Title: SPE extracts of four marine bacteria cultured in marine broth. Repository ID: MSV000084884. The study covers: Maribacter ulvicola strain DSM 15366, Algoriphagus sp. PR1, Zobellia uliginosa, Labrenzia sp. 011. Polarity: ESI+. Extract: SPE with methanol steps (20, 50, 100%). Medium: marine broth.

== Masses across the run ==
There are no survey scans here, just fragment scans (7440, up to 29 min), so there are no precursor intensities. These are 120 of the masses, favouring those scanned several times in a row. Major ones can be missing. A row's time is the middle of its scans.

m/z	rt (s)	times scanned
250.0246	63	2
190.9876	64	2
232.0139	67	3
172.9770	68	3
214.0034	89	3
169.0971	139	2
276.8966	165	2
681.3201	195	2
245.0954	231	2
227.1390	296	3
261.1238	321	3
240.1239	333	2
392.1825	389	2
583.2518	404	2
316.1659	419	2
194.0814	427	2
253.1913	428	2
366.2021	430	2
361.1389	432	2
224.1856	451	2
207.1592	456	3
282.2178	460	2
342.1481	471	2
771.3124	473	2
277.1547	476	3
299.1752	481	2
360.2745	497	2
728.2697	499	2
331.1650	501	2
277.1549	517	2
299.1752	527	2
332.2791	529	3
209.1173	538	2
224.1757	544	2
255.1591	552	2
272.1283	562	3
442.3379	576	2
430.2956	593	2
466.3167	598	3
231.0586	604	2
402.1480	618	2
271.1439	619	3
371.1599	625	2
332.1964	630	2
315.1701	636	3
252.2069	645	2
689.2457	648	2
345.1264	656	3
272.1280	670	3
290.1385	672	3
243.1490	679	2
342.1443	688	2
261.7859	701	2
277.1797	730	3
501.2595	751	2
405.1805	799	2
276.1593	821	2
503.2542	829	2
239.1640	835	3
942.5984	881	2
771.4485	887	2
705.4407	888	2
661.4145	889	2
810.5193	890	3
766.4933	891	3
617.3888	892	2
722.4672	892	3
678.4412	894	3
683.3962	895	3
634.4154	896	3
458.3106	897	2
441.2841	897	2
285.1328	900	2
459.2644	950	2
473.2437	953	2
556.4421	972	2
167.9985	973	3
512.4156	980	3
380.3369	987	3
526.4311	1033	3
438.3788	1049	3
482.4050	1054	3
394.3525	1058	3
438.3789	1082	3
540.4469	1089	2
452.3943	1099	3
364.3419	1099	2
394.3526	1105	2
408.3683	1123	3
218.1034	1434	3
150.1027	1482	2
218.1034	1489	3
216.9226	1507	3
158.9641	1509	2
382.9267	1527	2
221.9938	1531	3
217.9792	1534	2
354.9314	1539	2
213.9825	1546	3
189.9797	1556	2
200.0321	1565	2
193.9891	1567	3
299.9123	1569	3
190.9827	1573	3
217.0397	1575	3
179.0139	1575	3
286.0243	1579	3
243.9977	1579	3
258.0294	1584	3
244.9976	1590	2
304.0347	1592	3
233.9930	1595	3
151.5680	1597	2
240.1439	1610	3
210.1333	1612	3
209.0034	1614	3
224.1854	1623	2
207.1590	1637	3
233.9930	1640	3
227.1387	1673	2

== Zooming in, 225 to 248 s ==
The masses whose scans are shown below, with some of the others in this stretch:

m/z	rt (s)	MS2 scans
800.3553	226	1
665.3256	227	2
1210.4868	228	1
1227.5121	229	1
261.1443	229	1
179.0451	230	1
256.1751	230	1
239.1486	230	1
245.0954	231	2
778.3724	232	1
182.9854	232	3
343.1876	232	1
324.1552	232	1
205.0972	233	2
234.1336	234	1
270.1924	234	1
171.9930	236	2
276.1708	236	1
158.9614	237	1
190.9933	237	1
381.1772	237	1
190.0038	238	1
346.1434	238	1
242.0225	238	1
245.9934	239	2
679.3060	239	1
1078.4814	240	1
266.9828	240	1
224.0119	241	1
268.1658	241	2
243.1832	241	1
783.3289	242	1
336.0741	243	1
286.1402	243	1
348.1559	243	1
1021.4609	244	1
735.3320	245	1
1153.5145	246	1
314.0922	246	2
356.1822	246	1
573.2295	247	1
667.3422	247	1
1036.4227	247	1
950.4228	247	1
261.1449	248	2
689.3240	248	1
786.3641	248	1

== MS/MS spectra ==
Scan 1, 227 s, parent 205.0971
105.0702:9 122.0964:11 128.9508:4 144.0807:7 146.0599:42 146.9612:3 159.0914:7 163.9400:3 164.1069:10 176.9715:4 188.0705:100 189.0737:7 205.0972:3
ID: [M+H]+, C11H12N2O2, NC(Cc1c[nH]c2ccccc12)C(=O)O, Tryptophan [level 2] Could also be O=C(O)CNCc1c[nH]c2ccccc12. Belongs to Organoheterocyclic compounds > Indoles and derivatives.
Peaks:
  205.0972 C11H13N2O2+ (precursor)
  188.0705 C11H10NO2+ (loss of NH3)
  159.0914 C10H11N2+ (loss of CH2O2)
  146.0599 C9H8NO+ (loss of C2H5NO)
  144.0807 C10H10N+ (loss of CH3NO2)

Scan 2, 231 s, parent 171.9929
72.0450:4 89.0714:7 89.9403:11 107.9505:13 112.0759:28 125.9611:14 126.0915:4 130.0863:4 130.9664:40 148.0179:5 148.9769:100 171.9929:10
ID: Reads as inorganic or metal-containing ion. Confidence 0.80.

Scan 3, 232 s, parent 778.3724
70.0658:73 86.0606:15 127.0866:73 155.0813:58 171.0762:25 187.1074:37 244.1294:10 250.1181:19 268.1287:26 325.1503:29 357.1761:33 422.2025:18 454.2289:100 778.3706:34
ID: Likely formula C34H51N9O12 ([M+H]+, ion C34H52N9O12+). Confidence 0.92. Likely class: Polypeptides.
Candidates for C34H51N9O12 [M+H]+, with the chance of each:
  CC(NC(=O)C1CCCN1C(=O)CNC(=O)C1CC(O)CN1C(=O)C1CCCN1C(=O)CNC(=O)C1CC(O)CN1C(=O)C1CCCN1C(=O)CN)C(=O)O (in silico), p=18%
  something else, p=82%
Peaks:
  778.3706 C34H52N9O12+ (precursor)
  268.1287 C12H18N3O4+
  250.1181 C12H16N3O3+
  187.1074 C8H15N2O3+
  171.0762 C7H11N2O3+
  155.0813 C7H11N2O2+
  127.0866 C6H11N2O+
  86.0606 C4H8NO+
  70.0658 C4H8N+

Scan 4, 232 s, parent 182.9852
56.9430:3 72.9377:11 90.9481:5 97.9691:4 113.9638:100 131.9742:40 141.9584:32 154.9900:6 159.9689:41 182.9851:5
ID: Reads as inorganic or metal-containing ion. Confidence 0.80.

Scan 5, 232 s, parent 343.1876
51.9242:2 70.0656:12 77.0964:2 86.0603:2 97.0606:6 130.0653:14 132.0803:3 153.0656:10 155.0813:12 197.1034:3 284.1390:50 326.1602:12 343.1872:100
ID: [M+H]+ of C17H22N6O2; a weak lead is NC(N)=NCCCC1NC(=O)C(Cc2c[nH]c3ccccc23)NC1=O or something close to it. Confidence 0.55. Likely class: Indoles and derivatives.
Peaks:
  343.1872 C17H23N6O2+ (precursor)
  326.1602 C17H20N5O2+ (loss of NH3)
  284.1390 C16H18N3O2+ (loss of CH5N3)
  197.1034 C8H13N4O2+
  155.0813 C7H11N2O2+
  153.0656 C7H9N2O2+
  132.0803 C9H10N+
  130.0653 C9H8N+
  86.0603 C4H8NO+
  70.0656 C4H8N+

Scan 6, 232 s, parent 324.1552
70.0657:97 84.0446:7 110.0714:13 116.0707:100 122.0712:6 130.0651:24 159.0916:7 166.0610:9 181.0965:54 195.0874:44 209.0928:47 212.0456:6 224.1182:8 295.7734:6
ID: Likely formula C15H21N3O5 ([M+H]+, ion C15H22N3O5+). Confidence 0.93.
Candidates, with the chance of each:
  O=C1CCC(C(=O)N2CCCC2C(=O)N2CCCC2C(=O)O)N1 as [M+H]+ (in silico), p=23%
  Glu-Pro-Pro, NC(CCC(=O)O)C(=O)N1CCCC1C(=O)N1CCCC1C(=O)O as [M+H-H2O]+, p=5%
  something else, p=72%
Peaks:
  224.1182 C14H14N3+
  209.0928 C10H13N2O3+
  181.0965 C9H13N2O2+
  166.0610 C7H8N3O2+
  159.0916 C10H11N2+
  130.0651 C9H8N+
  122.0712 C6H8N3+
  116.0707 C5H10NO2+
  110.0714 C5H8N3+
  84.0446 C4H6NO+
  70.0657 C4H8N+

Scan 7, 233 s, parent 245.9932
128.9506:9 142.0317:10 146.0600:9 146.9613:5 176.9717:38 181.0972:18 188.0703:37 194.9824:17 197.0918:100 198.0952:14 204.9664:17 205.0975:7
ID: Reads as inorganic or metal-containing ion. A better scan would help confirm this. Confidence 0.78.

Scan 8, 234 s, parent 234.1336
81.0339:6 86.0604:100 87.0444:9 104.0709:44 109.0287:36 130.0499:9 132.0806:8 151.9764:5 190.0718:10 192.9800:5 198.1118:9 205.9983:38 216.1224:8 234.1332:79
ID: C10H19NO5, seen as [M+H]+; assigned to Hopantenic acid, CC(C)(CO)C(O)C(=O)NCCCC(=O)O. Confidence 0.93. Likely class: Carboxylic acids and derivatives.
Candidates for C10H19NO5 [M+H]+, with the chance of each:
  Hopantenic acid, CC(C)(CO)C(O)C(=O)NCCCC(=O)O, p=93%
  something else, p=7%
Peaks:
  234.1332 C10H20NO5+ (precursor)
  216.1224 C10H18NO4+ (loss of H2O)
  198.1118 C10H16NO3+ (loss of 2 H2O)
  190.0718 C7H12NO5+ (loss of C3H8)
  132.0806 C9H10N+
  130.0499 C5H8NO3+ (piece *C(=O)NCCCC(=O)O)
  109.0287 C6H5O2+
  104.0709 C4H10NO2+ (piece *NCCCC(=O)O)
  87.0444 C4H7O2+ (piece *CCCC(=O)O)
  86.0604 C4H8NO+
  81.0339 C5H5O+

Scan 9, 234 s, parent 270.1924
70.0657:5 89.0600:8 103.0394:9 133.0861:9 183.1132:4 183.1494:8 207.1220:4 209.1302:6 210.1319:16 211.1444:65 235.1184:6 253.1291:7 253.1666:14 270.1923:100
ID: [M+H]+ of C12H23N5O2; a weak lead is cyclo(L-Leu-Arg), CC(C)CC1NC(=O)C(CCCNC(=N)N)NC1=O or something close to it. Confidence 0.50. Likely class: Carboxylic acids and derivatives.
Candidates for C12H23N5O2 [M+H]+, with the chance of each:
  cyclo(L-Leu-Arg), CC(C)CC1NC(=O)C(CCCNC(=N)N)NC1=O, p=37%
  CCC(C)C1NC(=O)C(CCCNC(=N)N)NC1=O (in silico), p=4%
  something else, p=59%
Peaks:
  270.1923 C12H24N5O2+ (precursor)
  253.1666 C12H21N4O2+ (loss of NH3)
  211.1444 C11H19N2O2+ (loss of CH5N3)
  183.1494 C10H19N2O+ (loss of C2H5N3O)
  183.1132 C9H15N2O2+ (loss of C3H9N3)
  70.0657 C4H8N+

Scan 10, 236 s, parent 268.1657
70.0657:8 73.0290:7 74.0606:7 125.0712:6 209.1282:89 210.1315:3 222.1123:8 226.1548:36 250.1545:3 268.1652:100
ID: Likely formula C13H21N3O3 ([M+H]+, ion C13H22N3O3+). Confidence 0.92. Likely class: Carboxylic acids and derivatives.
Candidates for C13H21N3O3 [M+H]+, with the chance of each:
  CC(=O)NCCCCC1NC(=O)C2CCCN2C1=O (in silico), p=21%
  something else, p=79%
Peaks:
  268.1652 C13H22N3O3+ (precursor)
  226.1548 C11H20N3O2+ (loss of C2H2O)
  222.1123 C12H16NO3+ (loss of CH6N2)
  209.1282 C11H17N2O2+ (loss of C2H5NO)
  125.0712 C6H9N2O+
  74.0606 C3H8NO+
  73.0290 C3H5O2+
  70.0657 C4H8N+

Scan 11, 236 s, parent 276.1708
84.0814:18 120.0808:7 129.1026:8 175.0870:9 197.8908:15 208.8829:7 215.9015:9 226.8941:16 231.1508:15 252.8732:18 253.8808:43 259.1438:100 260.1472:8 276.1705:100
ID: Ion formula probably C15H22N3O2+. Confidence 0.83.
Candidates for C15H18N2O2 [M+NH4]+, with the chance of each:
  8-benzyl-6,9-diazaspiro[4.5]decane-7,10-dione, O=C1NC2(CCCC2)C(=O)NC1Cc1ccccc1, p=12%
  something else, p=88%
Peaks:
  276.1705 C15H22N3O2+ (precursor)
  259.1438 C15H19N2O2+ (loss of NH3)
  175.0870 C10H11N2O+
  129.1026 C6H13N2O+
  120.0808 C8H10N+
  84.0814 C5H10N+

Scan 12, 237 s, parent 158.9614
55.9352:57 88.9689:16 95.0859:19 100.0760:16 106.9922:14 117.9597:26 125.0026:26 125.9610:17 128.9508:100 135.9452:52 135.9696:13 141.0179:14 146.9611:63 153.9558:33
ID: Reads as salt cluster ion. Confidence 0.80.

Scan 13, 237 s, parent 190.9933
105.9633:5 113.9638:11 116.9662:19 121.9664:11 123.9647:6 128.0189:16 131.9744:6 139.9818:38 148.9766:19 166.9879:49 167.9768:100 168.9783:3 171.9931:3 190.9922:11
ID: Reads as inorganic or metal-containing ion. Confidence 0.80.

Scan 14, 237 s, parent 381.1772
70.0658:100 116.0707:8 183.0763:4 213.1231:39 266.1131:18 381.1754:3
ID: Likely formula C17H24N4O6 ([M+H]+, ion C17H25N4O6+). Confidence 0.99. Likely class: Polypeptides.
Candidates for C17H24N4O6 [M+H]+, with the chance of each:
  O=C1CCC(C(=O)NCC(=O)N2CCCC2C(=O)N2CCCC2C(=O)O)N1 (in silico), p=20%
  something else, p=80%
Peaks:
  381.1754 C17H25N4O6+ (precursor)
  266.1131 C12H16N3O4+
  213.1231 C10H17N2O3+
  183.0763 C8H11N2O3+
  116.0707 C5H10NO2+
  70.0658 C4H8N+

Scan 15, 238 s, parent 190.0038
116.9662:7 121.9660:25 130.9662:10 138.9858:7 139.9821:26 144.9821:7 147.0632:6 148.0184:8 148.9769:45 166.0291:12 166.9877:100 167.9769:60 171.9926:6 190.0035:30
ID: Reads as inorganic or metal-containing ion. Confidence 0.80.

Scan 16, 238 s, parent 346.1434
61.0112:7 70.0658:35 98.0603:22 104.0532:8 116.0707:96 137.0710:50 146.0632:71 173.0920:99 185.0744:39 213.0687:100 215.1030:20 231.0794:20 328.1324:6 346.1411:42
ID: Likely formula C14H23N3O5S ([M+H]+, ion C14H24N3O5S+). Confidence 0.99.
Candidates for C14H23N3O5S [M+H]+, with the chance of each:
  CSCCC(NC(C)=O)C(=O)NCC(=O)N1CCCC1C(=O)O (in silico), p=24%
  something else, p=76%
Peaks:
  346.1411 C14H24N3O5S+ (precursor)
  328.1324 C14H22N3O4S+ (loss of H2O)
  231.0794 C9H15N2O3S+
  215.1030 C9H15N2O4+
  213.0687 C9H13N2O2S+
  185.0744 C8H13N2OS+
  173.0920 C7H13N2O3+
  146.0632 C6H12NOS+
  137.0710 C7H9N2O+
  116.0707 C5H10NO2+
  104.0532 C4H10NS+
  98.0603 C5H8NO+
  70.0658 C4H8N+
  61.0112 C2H5S+

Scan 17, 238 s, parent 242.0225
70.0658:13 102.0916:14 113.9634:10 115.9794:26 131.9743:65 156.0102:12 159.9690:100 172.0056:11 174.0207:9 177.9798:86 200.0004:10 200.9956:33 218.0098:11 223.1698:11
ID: Reads as inorganic or metal-containing ion. Confidence 0.80.

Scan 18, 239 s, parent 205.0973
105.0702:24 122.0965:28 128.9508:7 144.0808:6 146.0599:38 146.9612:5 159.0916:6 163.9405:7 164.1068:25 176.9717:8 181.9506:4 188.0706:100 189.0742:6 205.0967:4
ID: Likely formula C11H12N2O2 ([M+H]+, ion C11H13N2O2+). Confidence 0.96. Likely class: Indoles and derivatives.
Candidates for C11H12N2O2 [M+H]+, with the chance of each:
  Tryptophan, NC(Cc1c[nH]c2ccccc12)C(=O)O, p=18%
  2-(1H-indol-3-ylmethylamino)acetic acid, O=C(O)CNCc1c[nH]c2ccccc12, p=8%
  something else, p=74%
Peaks:
  205.0967 C11H13N2O2+ (precursor)
  188.0706 C11H10NO2+ (loss of NH3)
  159.0916 C10H11N2+ (loss of CH2O2)
  146.0599 C9H8NO+ (loss of C2H5NO)
  144.0808 C10H10N+ (loss of CH3NO2)
  122.0965 C8H12N+ (loss of C3HNO2)
  105.0702 C8H9+

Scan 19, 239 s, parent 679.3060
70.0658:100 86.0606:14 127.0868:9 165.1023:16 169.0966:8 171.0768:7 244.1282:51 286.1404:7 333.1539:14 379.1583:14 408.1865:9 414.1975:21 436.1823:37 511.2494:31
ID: Fragments with one fitting formula: 127.0868 C6H11N2O+, 86.0606 C4H8NO+, 70.0658 C4H8N+. Possible markers: 70.0658 (proline immonium). Formula: undetermined. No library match.

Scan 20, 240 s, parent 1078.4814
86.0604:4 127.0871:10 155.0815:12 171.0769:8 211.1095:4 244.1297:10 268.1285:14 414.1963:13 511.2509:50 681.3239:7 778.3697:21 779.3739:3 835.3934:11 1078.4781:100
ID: Fragments with one fitting formula: 127.0871 C6H11N2O+, 86.0604 C4H8NO+. Formula: undetermined. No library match.

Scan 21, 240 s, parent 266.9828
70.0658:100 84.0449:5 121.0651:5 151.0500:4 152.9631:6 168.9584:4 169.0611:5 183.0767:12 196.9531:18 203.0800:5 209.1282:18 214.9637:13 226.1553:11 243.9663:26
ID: Formula: undetermined. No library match.

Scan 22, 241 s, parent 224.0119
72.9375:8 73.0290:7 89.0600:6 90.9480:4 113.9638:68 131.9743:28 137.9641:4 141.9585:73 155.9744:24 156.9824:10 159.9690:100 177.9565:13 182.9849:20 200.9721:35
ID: Reads as inorganic or metal-containing ion. Confidence 0.80.

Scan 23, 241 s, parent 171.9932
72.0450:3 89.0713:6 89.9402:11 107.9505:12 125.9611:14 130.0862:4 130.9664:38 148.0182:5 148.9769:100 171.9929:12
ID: Reads as inorganic or metal-containing ion. Confidence 0.80.

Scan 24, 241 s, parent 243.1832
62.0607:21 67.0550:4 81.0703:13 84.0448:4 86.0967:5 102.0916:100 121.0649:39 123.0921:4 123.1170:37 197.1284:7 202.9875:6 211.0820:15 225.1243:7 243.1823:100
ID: Fragments with one fitting formula: 123.1170 C9H15+, 102.0916 C5H12NO+, 81.0703 C6H9+, 62.0607 C2H8NO+. Formula: undetermined. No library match.

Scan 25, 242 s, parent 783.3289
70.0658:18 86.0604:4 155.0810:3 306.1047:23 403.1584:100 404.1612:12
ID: Elutes with scan 14, and together they fit one molecule, C17H24N4O6, as [M+H]+ there and [2M+Na]+ here. That would make the ion C34H48N8NaO12+.
Peaks:
  70.0658 C4H8N+

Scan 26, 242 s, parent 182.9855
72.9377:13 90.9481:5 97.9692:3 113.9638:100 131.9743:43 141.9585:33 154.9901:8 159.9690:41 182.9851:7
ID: Reads as inorganic or metal-containing ion. Confidence 0.80.

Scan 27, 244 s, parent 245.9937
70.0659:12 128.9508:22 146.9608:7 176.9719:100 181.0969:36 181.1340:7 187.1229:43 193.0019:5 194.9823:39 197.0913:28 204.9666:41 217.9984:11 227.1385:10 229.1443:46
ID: Precursor loses CO to 217.9984. Formula: undetermined. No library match.

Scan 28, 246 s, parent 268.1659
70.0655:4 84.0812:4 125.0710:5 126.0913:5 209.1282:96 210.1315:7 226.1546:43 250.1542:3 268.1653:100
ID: Likely formula C13H21N3O3 ([M+H]+, ion C13H22N3O3+). Confidence 0.95. Likely class: Carboxylic acids and derivatives.
Candidates for C13H21N3O3 [M+H]+, with the chance of each:
  CC(=O)NCCCCC1NC(=O)C2CCCN2C1=O (in silico), p=21%
  something else, p=79%
Peaks:
  268.1653 C13H22N3O3+ (precursor)
  226.1546 C11H20N3O2+ (loss of C2H2O)
  209.1282 C11H17N2O2+ (loss of C2H5NO)
  126.0913 C7H12NO+
  125.0710 C6H9N2O+
  84.0812 C5H10N+
  70.0655 C4H8N+

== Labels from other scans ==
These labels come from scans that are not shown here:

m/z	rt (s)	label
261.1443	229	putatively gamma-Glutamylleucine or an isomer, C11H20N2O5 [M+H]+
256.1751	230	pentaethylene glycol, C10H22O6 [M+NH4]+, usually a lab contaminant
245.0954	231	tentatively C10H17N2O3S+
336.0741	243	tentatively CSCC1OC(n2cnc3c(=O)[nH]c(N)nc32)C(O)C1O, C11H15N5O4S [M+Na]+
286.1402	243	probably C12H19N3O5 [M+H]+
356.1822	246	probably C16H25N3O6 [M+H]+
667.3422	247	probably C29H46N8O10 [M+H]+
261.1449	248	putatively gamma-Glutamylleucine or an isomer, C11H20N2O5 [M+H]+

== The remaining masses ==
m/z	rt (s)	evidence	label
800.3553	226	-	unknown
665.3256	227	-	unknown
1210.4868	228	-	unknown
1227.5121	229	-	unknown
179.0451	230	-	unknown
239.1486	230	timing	probably [M+H]+ of the molecule that gives 256.1751 (pentaethylene glycol), usually a lab contaminant
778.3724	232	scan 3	probably C34H51N9O12 [M+H]+
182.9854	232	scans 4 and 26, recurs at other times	probably an inorganic or metal-containing ion (perhaps background, or a peak's tail)
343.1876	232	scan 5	tentatively NC(N)=NCCCC1NC(=O)C(Cc2c[nH]c3ccccc23)NC1=O or an isomer, C17H22N6O2 [M+H]+
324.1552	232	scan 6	probably C15H21N3O5 [M+H]+
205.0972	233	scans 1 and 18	putatively Tryptophan or an isomer, C11H12N2O2 [M+H]+
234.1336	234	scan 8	Hopantenic acid, C10H19NO5 [M+H]+
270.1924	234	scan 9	tentatively cyclo(L-Leu-Arg) or an isomer, C12H23N5O2 [M+H]+
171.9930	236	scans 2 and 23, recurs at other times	probably an inorganic or metal-containing ion (perhaps background, or a peak's tail)
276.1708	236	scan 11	tentatively C15H22N3O2+
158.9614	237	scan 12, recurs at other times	probably a salt cluster ion (perhaps background, or a peak's tail)
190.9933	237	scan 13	probably an inorganic or metal-containing ion
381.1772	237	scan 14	probably C17H24N4O6 [M+H]+
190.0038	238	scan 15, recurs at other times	probably an inorganic or metal-containing ion (perhaps background, or a peak's tail)
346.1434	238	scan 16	probably C14H23N3O5S [M+H]+
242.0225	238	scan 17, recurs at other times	probably an inorganic or metal-containing ion (perhaps background, or a peak's tail)
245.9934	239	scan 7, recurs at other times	probably an inorganic or metal-containing ion (perhaps background, or a peak's tail)
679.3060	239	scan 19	unknown
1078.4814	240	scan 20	unknown
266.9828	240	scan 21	unknown
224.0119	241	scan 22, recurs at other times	probably an inorganic or metal-containing ion (perhaps background, or a peak's tail)
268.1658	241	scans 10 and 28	probably C13H21N3O3 [M+H]+
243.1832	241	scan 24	unknown
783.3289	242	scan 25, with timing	probably [2M+Na]+ of the molecule that gives 381.1772 (C17H24N4O6)
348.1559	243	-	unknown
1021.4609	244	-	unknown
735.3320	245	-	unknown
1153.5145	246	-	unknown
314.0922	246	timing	probably [M+H]+ of the molecule that gives 336.0741 (tentatively CSCC1OC(n2cnc3c(=O)[nH]c(N)nc32)C(O)C1O)
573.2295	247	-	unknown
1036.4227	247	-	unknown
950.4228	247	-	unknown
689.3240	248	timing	probably [M+Na]+ of the molecule that gives 667.3422 (C29H46N8O10)
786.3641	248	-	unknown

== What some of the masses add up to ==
- At 230 s, 2 masses probably come from one molecule, pentaethylene glycol (C10H22O6), usually a lab contaminant: 256.1751 [M+NH4]+ and 239.1486 [M+H]+.
- At 237 s, 2 masses probably come from one molecule, C17H24N4O6: 381.1772 [M+H]+ and 783.3289 [2M+Na]+.
- At 243 s, 2 masses probably come from one molecule, tentatively CSCC1OC(n2cnc3c(=O)[nH]c(N)nc32)C(O)C1O (C11H15N5O4S): 336.0741 [M+Na]+ and 314.0922 [M+H]+.
- At 247 s, 2 masses probably come from one molecule, C29H46N8O10: 667.3422 [M+H]+ and 689.3240 [M+Na]+.